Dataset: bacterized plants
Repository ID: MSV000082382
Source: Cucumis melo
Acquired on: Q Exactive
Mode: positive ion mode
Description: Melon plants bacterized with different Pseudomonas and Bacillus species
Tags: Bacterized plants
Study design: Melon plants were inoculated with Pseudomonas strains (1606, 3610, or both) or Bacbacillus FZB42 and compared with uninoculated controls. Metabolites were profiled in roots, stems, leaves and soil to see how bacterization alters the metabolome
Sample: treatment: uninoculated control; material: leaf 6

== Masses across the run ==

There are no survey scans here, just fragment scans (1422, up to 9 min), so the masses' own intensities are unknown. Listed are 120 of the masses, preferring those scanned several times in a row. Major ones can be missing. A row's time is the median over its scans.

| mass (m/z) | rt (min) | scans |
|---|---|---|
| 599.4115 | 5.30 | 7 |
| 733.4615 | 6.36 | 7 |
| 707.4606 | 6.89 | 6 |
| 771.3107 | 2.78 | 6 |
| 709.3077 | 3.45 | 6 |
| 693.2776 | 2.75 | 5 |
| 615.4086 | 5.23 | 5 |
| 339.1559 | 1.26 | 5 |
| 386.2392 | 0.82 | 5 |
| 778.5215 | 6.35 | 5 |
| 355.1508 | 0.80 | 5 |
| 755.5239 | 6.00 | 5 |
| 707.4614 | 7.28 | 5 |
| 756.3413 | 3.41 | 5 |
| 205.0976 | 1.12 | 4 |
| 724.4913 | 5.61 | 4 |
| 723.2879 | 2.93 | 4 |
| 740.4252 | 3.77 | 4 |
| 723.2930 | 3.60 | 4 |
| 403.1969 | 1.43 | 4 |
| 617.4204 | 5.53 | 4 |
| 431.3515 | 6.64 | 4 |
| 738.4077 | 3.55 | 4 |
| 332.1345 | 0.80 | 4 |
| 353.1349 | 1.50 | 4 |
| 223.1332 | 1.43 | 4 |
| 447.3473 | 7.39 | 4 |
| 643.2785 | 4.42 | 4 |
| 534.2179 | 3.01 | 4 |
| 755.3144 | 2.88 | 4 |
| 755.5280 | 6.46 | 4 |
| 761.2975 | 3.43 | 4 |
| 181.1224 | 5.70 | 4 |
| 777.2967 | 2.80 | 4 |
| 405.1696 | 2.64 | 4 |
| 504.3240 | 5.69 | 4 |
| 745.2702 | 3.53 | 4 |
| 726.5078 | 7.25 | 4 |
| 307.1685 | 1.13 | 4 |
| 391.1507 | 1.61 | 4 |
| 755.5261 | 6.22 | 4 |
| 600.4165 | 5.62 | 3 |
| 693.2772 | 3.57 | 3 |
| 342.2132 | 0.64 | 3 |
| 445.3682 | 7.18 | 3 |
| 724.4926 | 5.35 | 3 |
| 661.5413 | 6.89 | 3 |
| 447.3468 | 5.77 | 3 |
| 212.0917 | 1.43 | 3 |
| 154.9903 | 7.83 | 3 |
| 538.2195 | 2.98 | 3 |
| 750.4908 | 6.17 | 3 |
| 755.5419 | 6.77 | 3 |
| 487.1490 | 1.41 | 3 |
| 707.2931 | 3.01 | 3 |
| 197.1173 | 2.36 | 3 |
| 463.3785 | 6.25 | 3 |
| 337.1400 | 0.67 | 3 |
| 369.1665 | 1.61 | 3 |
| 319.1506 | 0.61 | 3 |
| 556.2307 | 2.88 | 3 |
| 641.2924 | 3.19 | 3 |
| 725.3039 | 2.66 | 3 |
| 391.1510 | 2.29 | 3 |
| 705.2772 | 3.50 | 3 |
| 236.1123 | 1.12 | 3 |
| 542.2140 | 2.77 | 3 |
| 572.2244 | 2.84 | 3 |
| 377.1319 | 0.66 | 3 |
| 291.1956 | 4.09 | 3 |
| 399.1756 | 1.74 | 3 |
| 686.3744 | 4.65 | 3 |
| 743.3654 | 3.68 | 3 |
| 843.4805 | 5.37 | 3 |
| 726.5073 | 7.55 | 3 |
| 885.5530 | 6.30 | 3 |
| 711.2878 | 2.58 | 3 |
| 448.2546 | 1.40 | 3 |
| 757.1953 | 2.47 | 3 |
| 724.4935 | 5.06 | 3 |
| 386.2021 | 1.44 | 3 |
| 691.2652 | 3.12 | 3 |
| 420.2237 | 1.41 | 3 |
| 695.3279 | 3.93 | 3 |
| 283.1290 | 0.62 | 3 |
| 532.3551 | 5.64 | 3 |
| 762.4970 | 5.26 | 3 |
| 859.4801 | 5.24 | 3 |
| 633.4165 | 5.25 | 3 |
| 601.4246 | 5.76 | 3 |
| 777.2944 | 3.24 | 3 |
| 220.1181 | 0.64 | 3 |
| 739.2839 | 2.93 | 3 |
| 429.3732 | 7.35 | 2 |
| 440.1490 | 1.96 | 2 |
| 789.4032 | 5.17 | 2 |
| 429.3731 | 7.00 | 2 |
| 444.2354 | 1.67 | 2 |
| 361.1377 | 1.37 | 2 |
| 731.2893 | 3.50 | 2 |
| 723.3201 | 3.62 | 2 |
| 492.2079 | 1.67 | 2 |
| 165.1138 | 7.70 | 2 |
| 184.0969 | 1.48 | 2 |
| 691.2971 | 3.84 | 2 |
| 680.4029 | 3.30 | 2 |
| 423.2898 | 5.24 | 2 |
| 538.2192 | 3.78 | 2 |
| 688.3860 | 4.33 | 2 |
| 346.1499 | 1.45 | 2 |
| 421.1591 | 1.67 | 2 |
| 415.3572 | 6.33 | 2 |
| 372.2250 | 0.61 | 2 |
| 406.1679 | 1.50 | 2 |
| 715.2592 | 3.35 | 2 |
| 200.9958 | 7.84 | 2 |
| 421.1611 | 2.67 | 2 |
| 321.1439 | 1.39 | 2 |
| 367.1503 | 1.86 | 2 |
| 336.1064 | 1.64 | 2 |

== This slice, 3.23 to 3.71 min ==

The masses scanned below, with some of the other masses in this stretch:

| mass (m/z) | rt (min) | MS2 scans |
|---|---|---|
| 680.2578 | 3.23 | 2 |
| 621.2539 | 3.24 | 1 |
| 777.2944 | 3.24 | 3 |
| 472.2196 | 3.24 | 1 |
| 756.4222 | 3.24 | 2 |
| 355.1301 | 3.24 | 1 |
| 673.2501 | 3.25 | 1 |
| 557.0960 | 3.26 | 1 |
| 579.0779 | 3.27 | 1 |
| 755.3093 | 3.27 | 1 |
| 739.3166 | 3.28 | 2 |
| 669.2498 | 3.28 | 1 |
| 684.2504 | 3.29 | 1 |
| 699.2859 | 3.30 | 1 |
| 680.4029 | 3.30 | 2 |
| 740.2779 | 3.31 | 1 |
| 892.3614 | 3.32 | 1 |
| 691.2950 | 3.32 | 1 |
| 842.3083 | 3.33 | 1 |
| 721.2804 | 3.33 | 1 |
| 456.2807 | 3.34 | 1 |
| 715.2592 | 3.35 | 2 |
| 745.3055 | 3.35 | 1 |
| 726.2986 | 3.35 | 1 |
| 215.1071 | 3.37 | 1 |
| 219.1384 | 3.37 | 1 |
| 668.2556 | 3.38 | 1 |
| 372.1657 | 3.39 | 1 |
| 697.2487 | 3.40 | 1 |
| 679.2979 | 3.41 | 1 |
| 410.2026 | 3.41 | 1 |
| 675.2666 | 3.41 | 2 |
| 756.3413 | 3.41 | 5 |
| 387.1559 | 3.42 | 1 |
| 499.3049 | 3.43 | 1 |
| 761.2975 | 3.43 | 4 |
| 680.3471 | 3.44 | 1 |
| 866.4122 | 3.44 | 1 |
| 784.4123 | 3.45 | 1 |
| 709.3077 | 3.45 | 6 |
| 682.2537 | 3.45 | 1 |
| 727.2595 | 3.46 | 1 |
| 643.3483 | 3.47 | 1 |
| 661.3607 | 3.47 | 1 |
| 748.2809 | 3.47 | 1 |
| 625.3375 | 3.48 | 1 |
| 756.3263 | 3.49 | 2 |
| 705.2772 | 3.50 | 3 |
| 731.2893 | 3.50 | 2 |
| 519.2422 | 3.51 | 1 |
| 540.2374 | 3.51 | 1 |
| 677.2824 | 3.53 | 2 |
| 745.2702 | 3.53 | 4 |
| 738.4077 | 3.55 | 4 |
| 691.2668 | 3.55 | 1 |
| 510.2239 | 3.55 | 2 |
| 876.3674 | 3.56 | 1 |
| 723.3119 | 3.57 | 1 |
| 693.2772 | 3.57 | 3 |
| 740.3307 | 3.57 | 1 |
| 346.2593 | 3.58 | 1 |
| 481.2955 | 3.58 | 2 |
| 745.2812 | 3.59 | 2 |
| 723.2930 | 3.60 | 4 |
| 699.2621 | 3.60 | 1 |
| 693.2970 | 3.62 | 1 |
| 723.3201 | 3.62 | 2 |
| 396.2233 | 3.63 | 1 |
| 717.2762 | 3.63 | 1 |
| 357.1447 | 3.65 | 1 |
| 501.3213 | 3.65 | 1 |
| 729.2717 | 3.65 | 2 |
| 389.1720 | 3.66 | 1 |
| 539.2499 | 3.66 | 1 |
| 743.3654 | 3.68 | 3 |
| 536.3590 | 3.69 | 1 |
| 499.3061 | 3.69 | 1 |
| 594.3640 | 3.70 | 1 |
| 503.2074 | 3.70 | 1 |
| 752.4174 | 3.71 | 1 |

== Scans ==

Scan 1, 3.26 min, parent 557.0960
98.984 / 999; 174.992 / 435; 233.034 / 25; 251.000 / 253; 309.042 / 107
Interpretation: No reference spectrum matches. Formula candidates: C21H28NaO12P2+ 0.17.

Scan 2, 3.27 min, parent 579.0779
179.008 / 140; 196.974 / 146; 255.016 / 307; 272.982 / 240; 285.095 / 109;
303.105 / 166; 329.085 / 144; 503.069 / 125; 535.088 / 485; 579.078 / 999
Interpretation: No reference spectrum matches. No formula scored well. Precursor loses CO2 to 535.088.

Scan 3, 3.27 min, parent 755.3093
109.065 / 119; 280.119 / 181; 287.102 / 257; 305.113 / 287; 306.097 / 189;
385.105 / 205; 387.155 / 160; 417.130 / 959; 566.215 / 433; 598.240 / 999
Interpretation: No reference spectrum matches. No formula scored well. By mass alone: 109.065 C7H9O+.

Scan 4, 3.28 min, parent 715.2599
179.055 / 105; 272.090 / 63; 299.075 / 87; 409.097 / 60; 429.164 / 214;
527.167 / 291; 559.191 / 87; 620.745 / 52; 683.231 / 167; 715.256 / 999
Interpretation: Best ion formula, uncertain: C35H40N4NaO11+. Confidence 0.50.
Peak assignments: 715.256 C35H40N4NaO11+ precursor; 683.231 C34H36N4NaO10+; 409.097 C14H18N4NaO9+; 272.090 C13H15NNaO4+; 179.055 C6H11O6+

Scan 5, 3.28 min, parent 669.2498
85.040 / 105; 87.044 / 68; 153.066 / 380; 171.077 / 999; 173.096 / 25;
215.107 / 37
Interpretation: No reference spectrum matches. Formula candidates: C30H41N2O15+ 0.17. By mass alone: 171.077 C7H11N2O3+, 153.066 C7H9N2O2+, 87.044 C4H7O2+, 85.040 C3H5N2O+.

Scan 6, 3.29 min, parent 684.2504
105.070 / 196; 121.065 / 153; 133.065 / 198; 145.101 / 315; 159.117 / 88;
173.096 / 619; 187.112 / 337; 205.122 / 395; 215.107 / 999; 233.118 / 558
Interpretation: Best ion formula, uncertain: C31H42NO16+. Confidence 0.66.
Peak assignments: 233.118 C14H17O3+; 215.107 C14H15O2+; 205.122 C13H17O2+; 187.112 C13H15O+; 173.096 C12H13O+; 159.117 C12H15+; 145.101 C11H13+; 133.065 C9H9O+; 121.065 C8H9O+; 105.070 C8H9+

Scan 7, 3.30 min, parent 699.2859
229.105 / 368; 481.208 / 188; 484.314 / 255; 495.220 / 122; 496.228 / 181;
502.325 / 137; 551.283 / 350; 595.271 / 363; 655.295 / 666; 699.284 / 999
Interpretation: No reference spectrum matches. No formula scored well. Precursor loses CO2 to 655.295.

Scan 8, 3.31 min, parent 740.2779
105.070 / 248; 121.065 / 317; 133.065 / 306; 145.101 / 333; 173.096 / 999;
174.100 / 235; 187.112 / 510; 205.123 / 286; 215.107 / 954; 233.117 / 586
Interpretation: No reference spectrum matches. Formula candidates: C38H43N3NaO11+ 0.19. By mass alone: 145.101 C11H13+, 121.065 C8H9O+, 105.070 C8H9+.

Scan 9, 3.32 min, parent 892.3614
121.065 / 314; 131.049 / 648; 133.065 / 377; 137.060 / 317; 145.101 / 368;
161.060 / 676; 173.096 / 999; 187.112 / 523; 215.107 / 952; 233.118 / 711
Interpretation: Best ion formula, uncertain: C43H58NO19+. Confidence 0.81.
Peak assignments: 233.118 C14H17O3+; 215.107 C14H15O2+; 187.112 C13H15O+; 173.096 C12H13O+; 161.060 C10H9O2+; 145.101 C11H13+; 137.060 C8H9O2+; 133.065 C9H9O+; 131.049 C9H7O+; 121.065 C8H9O+

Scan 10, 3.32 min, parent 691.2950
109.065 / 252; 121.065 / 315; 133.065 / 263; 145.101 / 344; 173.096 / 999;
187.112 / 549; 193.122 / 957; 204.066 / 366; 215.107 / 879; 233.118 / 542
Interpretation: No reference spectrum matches. Formula candidates: C30H47N2O16+ 0.16. By mass alone: 145.101 C11H13+, 121.065 C8H9O+, 109.065 C7H9O+.

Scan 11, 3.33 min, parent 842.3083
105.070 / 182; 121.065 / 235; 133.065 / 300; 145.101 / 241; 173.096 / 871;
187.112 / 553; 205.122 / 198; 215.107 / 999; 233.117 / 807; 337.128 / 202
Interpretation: Best ion formula, uncertain: C38H52NO20+. Confidence 0.51.
Peak assignments: 337.128 C17H21O7+; 233.117 C14H17O3+; 215.107 C14H15O2+; 205.122 C13H17O2+; 187.112 C13H15O+; 173.096 C12H13O+; 145.101 C11H13+; 133.065 C9H9O+; 121.065 C8H9O+; 105.070 C8H9+

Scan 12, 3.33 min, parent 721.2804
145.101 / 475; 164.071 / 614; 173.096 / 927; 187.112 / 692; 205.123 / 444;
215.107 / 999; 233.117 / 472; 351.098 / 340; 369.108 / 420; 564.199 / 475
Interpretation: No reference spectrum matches. No formula scored well. By mass alone: 145.101 C11H13+.

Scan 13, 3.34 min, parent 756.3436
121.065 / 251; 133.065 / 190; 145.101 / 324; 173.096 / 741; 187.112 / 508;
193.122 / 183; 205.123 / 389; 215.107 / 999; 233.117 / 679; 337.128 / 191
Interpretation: Best ion formula, uncertain: C36H54NO16+. Confidence 0.57.
Peak assignments: 337.128 C17H21O7+; 233.117 C14H17O3+; 215.107 C14H15O2+; 205.123 C13H17O2+; 193.122 C12H17O2+; 187.112 C13H15O+; 173.096 C12H13O+; 145.101 C11H13+; 133.065 C9H9O+; 121.065 C8H9O+

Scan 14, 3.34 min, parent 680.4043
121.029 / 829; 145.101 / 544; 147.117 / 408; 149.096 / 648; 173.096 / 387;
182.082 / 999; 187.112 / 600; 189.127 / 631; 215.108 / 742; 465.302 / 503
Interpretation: Best ion formula, uncertain: C36H58NO11+. Confidence 0.79.
Peak assignments: 215.108 C14H15O2+; 189.127 C13H17O+; 187.112 C13H15O+; 182.082 C9H12NO3+; 173.096 C12H13O+; 149.096 C10H13O+; 147.117 C11H15+; 145.101 C11H13+; 121.029 C7H5O2+

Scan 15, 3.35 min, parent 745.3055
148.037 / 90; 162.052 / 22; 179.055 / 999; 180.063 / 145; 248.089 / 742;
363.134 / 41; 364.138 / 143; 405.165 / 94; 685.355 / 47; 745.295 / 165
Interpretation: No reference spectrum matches. Formula candidates: C33H49N2O17+ 0.11.

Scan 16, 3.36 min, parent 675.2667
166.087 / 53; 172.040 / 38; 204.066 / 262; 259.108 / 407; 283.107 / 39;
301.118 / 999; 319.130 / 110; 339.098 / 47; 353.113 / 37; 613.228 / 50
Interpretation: Ion C35H39N4O10+, likely [M+H]+ of C35H38N4O10; structure open. This scan alone may not settle the call. Confidence 0.84.
Peak assignments: 613.228 C33H33N4O8+; 339.098 C18H15N2O5+; 319.130 C16H19N2O5+; 301.118 C16H17N2O4+; 259.108 C14H15N2O3+; 204.066 C11H10NO3+; 166.087 C9H12NO2+

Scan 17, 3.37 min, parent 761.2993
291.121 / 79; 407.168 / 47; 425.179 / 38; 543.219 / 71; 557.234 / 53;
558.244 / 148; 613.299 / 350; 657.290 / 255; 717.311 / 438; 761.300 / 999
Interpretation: Ion C36H50NaO16+, likely [M+Na]+ of C36H50O16; structure open. Confidence 0.88.
Peak assignments: 761.300 C36H50NaO16+ precursor; 717.311 C35H50NaO14+; 557.234 C28H38NaO10+; 543.219 C27H36NaO10+; 407.168 C19H28NaO8+; 291.121 C14H20NaO5+

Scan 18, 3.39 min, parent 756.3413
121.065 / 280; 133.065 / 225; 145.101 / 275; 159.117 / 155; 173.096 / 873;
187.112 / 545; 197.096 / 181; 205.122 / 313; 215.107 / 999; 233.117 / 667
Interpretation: Appears at about the same time as scan 17, and together they fit one molecule, C36H50O16, as [M+Na]+ there and [M+NH4]+ here. That would make the ion C36H54NO16+.
Peak assignments: 233.117 C14H17O3+; 215.107 C14H15O2+; 205.122 C13H17O2+; 197.096 C14H13O+; 187.112 C13H15O+; 173.096 C12H13O+; 159.117 C12H15+; 145.101 C11H13+; 133.065 C9H9O+; 121.065 C8H9O+

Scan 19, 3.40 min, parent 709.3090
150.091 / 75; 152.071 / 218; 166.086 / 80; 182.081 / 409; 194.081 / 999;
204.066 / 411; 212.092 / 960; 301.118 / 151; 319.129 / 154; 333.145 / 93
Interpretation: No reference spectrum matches. No formula scored well. By mass alone: 152.071 C8H10NO2+, 150.091 C9H12NO+.

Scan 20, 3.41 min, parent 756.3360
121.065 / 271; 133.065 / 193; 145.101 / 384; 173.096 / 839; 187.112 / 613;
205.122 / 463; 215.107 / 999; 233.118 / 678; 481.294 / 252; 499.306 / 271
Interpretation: Appears at about the same time as scan 17, and the two masses fit one molecule, C36H50O16, as [M+Na]+ there and [M+NH4]+ here. From this scan alone: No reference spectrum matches. Formula candidates: C36H55NO14P+ 0.10. By mass alone: 145.101 C11H13+, 121.065 C8H9O+.

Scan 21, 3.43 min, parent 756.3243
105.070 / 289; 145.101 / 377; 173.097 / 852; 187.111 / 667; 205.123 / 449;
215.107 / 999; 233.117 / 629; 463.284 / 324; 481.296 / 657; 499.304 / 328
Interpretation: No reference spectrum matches. Formula candidates: C39H50NO14+ 0.40. By mass alone: 145.101 C11H13+, 105.070 C8H9+.

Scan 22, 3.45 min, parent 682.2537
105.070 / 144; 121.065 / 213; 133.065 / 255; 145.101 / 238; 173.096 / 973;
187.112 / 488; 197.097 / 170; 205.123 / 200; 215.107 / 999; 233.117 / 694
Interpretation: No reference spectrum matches. Formula candidates: C26H45NNaO18+ 0.47; C28H44NO18+ 0.26. By mass alone: 145.101 C11H13+, 121.065 C8H9O+, 105.070 C8H9+.

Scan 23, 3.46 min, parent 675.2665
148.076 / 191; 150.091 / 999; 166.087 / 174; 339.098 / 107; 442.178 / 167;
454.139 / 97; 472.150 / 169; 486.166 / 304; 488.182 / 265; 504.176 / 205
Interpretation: Ion C35H39N4O10+, likely [M+H]+ of C35H38N4O10; structure open. Confidence 0.97. Class: Tetrapyrroles and derivatives.
Peak assignments: 504.176 C27H26N3O7+; 488.182 C27H26N3O6+; 486.166 C27H24N3O6+; 472.150 C26H22N3O6+; 454.139 C26H20N3O5+; 339.098 C18H15N2O5+; 166.087 C9H12NO2+; 150.091 C9H12NO+; 148.076 C9H10NO+

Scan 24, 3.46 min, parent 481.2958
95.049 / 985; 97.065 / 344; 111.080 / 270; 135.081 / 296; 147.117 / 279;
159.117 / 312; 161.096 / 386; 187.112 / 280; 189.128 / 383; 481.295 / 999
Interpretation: The ion is C30H41O5+. Confidence 0.98. Class: Steroids and steroid derivatives. This scan alone may not settle the call.
Peak assignments: 481.295 C30H41O5+ precursor; 189.128 C13H17O+; 187.112 C13H15O+; 161.096 C11H13O+; 159.117 C12H15+; 147.117 C11H15+; 135.081 C9H11O+; 111.080 C7H11O+; 97.065 C6H9O+; 95.049 C6H7O+

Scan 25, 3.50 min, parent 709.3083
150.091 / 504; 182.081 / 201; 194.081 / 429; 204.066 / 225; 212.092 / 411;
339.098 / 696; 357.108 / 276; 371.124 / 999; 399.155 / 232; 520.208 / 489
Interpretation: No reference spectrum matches. No formula scored well. By mass alone: 150.091 C9H12NO+.

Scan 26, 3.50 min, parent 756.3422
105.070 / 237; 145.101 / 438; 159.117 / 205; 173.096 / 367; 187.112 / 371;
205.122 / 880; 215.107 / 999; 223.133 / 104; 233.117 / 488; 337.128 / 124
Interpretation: Elutes with scan 17, and the two masses fit one molecule, C36H50O16, as [M+Na]+ there and [M+NH4]+ here. So this ion is probably C36H54NO16+.
Peak assignments: 337.128 C17H21O7+; 233.117 C14H17O3+; 223.133 C13H19O3+; 215.107 C14H15O2+; 205.122 C13H17O2+; 187.112 C13H15O+; 173.096 C12H13O+; 159.117 C12H15+; 145.101 C11H13+; 105.070 C8H9+

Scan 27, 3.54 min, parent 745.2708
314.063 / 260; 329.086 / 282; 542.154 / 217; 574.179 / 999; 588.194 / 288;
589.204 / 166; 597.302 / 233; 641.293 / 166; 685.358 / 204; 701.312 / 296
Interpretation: Best ion formula, uncertain: C36H42N4NaO12+. This ion alone may not settle the call. Confidence 0.75.
Peak assignments: 588.194 C29H31N3NaO9+; 574.179 C28H29N3NaO9+

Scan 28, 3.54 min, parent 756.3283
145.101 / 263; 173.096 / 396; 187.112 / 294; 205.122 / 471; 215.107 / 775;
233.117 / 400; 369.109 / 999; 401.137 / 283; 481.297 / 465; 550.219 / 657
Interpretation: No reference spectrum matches. No formula scored well. By mass alone: 145.101 C11H13+.

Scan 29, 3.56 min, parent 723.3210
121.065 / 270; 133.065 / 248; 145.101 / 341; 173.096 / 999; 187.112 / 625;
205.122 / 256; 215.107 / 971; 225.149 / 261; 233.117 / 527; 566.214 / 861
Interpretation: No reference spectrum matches. No formula scored well. By mass alone: 145.101 C11H13+, 121.065 C8H9O+.

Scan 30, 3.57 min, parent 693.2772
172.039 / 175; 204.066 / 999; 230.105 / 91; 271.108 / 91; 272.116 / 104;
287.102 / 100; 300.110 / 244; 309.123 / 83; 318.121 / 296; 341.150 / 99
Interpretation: Best ion formula, uncertain: C35H41N4O11+. This ion alone may not settle the call. Confidence 0.56.
Peak assignments: 341.150 C19H21N2O4+; 318.121 C16H18N2O5+•; 309.123 C18H17N2O3+; 300.110 C16H16N2O4+•; 287.102 C15H15N2O4+; 272.116 C15H16N2O3+•; 271.108 C15H15N2O3+; 204.066 C11H10NO3+; 172.039 C10H6NO2+

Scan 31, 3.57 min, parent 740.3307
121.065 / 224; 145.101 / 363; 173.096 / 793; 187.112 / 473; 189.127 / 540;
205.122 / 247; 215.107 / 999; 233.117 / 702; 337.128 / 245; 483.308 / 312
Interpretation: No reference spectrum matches. No formula scored well. By mass alone: 145.101 C11H13+, 121.065 C8H9O+.

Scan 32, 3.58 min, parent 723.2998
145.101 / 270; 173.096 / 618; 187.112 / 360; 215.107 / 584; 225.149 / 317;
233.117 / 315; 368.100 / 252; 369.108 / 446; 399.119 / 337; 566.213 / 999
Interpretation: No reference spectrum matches. No formula scored well. By mass alone: 145.101 C11H13+.

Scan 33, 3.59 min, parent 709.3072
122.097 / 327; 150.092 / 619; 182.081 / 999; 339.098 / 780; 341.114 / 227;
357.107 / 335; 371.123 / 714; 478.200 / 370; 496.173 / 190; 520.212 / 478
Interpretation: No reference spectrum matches. No formula scored well. By mass alone: 150.092 C9H12NO+, 122.097 C8H12N+.

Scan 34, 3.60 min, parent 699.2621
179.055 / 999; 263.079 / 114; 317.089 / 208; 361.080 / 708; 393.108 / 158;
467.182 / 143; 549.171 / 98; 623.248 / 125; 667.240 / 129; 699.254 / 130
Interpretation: Best ion formula, uncertain: C35H40N4NaO10+. This ion alone may not settle the call. Confidence 0.90.
Peak assignments: 667.240 C34H36N4NaO9+; 393.108 C21H17N2O6+; 179.055 C6H11O6+

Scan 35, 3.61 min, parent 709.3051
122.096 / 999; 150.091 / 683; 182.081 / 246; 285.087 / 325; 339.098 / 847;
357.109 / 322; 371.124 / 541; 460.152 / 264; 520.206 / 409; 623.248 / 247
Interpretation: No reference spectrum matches. No formula scored well. By mass alone: 150.091 C9H12NO+, 122.096 C8H12N+.

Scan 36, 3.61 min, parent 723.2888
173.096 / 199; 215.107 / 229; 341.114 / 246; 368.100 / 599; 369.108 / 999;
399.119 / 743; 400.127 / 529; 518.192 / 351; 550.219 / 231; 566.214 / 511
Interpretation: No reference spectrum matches. No formula scored well.

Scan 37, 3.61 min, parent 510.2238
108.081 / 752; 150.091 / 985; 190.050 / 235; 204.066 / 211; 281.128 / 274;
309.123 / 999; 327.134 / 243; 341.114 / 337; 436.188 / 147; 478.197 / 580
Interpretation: Best ion formula, uncertain: C27H32N3O7+. Confidence 0.85.
Peak assignments: 478.197 C26H28N3O6+; 436.188 C24H26N3O5+; 341.114 C18H17N2O5+; 327.134 C18H19N2O4+; 309.123 C18H17N2O3+; 281.128 C17H17N2O2+; 204.066 C11H10NO3+; 190.050 C10H8NO3+; 150.091 C9H12NO+; 108.081 C7H10N+

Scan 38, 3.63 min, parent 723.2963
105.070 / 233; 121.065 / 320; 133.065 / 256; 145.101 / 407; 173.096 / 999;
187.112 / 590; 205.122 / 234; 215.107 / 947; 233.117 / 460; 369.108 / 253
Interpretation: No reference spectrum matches. No formula scored well. By mass alone: 145.101 C11H13+, 121.065 C8H9O+, 105.070 C8H9+.

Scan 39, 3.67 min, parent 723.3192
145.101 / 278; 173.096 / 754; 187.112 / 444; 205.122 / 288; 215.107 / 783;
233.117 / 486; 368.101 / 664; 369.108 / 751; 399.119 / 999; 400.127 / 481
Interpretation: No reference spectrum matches. No formula scored well. By mass alone: 145.101 C11H13+.

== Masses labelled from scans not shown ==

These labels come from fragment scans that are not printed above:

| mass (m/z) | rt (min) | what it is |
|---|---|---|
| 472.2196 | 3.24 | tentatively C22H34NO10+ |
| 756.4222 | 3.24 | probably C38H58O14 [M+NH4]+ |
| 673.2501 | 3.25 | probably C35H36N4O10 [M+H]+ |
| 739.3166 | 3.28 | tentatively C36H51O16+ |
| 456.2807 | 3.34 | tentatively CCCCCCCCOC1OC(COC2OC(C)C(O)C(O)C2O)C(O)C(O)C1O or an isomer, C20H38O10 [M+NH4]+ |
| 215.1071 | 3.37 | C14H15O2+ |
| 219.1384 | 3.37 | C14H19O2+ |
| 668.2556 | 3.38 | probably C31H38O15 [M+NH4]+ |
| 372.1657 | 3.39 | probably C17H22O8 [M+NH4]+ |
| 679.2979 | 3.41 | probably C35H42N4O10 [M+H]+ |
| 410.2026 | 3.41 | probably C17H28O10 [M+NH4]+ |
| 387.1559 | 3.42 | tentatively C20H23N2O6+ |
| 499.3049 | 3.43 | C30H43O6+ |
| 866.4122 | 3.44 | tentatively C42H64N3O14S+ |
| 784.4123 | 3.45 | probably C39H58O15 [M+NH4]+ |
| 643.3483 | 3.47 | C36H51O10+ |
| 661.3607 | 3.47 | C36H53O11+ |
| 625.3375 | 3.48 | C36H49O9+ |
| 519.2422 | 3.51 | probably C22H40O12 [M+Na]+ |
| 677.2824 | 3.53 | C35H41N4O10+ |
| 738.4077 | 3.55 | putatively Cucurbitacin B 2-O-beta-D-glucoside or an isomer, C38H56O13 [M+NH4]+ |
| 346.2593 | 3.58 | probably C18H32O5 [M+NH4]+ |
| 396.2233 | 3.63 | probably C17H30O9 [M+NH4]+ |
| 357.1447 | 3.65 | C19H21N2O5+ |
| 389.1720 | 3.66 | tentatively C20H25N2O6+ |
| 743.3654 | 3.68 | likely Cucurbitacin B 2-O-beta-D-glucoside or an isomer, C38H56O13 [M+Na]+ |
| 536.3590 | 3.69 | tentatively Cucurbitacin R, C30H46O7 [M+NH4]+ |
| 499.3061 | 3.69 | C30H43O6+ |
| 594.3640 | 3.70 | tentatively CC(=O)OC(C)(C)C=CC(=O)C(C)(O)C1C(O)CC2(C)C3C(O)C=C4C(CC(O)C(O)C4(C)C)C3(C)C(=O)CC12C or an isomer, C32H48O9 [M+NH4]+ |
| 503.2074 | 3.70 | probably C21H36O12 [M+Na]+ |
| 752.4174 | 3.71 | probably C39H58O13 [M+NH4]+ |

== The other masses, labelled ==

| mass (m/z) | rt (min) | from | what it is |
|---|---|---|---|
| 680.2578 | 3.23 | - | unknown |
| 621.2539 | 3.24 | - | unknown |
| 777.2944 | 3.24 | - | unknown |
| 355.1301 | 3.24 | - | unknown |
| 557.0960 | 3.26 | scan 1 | unknown |
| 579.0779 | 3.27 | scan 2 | unknown |
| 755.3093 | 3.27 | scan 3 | unknown |
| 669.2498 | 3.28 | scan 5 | unknown |
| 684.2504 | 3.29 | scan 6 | tentatively C31H42NO16+ |
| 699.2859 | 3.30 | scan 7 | unknown |
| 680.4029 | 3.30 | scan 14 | tentatively C36H58NO11+ |
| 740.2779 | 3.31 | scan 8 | unknown |
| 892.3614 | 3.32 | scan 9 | tentatively C43H58NO19+ |
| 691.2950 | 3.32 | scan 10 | unknown |
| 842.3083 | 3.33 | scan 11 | tentatively C38H52NO20+ |
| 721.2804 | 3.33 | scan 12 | unknown |
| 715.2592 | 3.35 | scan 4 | tentatively C35H40N4NaO11+ |
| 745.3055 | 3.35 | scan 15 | unknown |
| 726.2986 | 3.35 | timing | probably [2M+NH4]+ of the molecule that gives 372.1657 (C17H22O8) |
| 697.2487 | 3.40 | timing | probably [M+Na]+ of the molecule that gives 675.2666 (C35H38N4O10) |
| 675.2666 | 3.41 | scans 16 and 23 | probably C35H38N4O10 [M+H]+ |
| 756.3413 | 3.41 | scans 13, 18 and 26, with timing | probably [M+NH4]+ of the molecule that gives 761.2975 (C36H50O16) |
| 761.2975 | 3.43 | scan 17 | probably C36H50O16 [M+Na]+ |
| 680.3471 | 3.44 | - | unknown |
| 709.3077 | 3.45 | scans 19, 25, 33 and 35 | unknown |
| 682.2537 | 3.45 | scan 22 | unknown |
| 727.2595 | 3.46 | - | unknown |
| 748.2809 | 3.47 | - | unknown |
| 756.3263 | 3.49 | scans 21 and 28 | unknown |
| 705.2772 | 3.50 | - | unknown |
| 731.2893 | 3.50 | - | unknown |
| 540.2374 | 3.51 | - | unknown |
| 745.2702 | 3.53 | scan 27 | tentatively C36H42N4NaO12+ |
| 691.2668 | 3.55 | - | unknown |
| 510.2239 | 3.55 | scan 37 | tentatively C27H32N3O7+ |
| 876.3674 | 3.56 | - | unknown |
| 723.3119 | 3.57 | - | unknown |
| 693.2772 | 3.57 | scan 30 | tentatively C35H41N4O11+ |
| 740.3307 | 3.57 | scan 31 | unknown |
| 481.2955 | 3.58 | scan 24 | probably C30H41O5+ |
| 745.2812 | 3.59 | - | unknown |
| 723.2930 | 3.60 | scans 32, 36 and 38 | unknown |
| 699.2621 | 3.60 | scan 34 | tentatively C35H40N4NaO10+ |
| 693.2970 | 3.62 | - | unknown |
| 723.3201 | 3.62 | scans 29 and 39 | unknown |
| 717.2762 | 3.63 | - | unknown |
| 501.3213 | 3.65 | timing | probably [M+H-H2O]+ of the molecule that gives 536.3590 (tentatively Cucurbitacin R) |
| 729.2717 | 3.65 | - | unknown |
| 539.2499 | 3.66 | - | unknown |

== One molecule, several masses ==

- At 3.39 min, 2 masses probably come from one molecule, C17H22O8: 372.1657 [M+NH4]+ and 726.2986 [2M+NH4]+.
- At 3.41 min, 2 masses probably come from one molecule, C35H38N4O10: 675.2666 [M+H]+ and 697.2487 [M+Na]+.
- At 3.43 min, 2 masses probably come from one molecule, C36H50O16: 761.2975 [M+Na]+ and 756.3413 [M+NH4]+.
- At 3.69 min, 2 masses probably come from one molecule, tentatively Cucurbitacin R (C30H46O7): 536.3590 [M+NH4]+ and 501.3213 [M+H-H2O]+.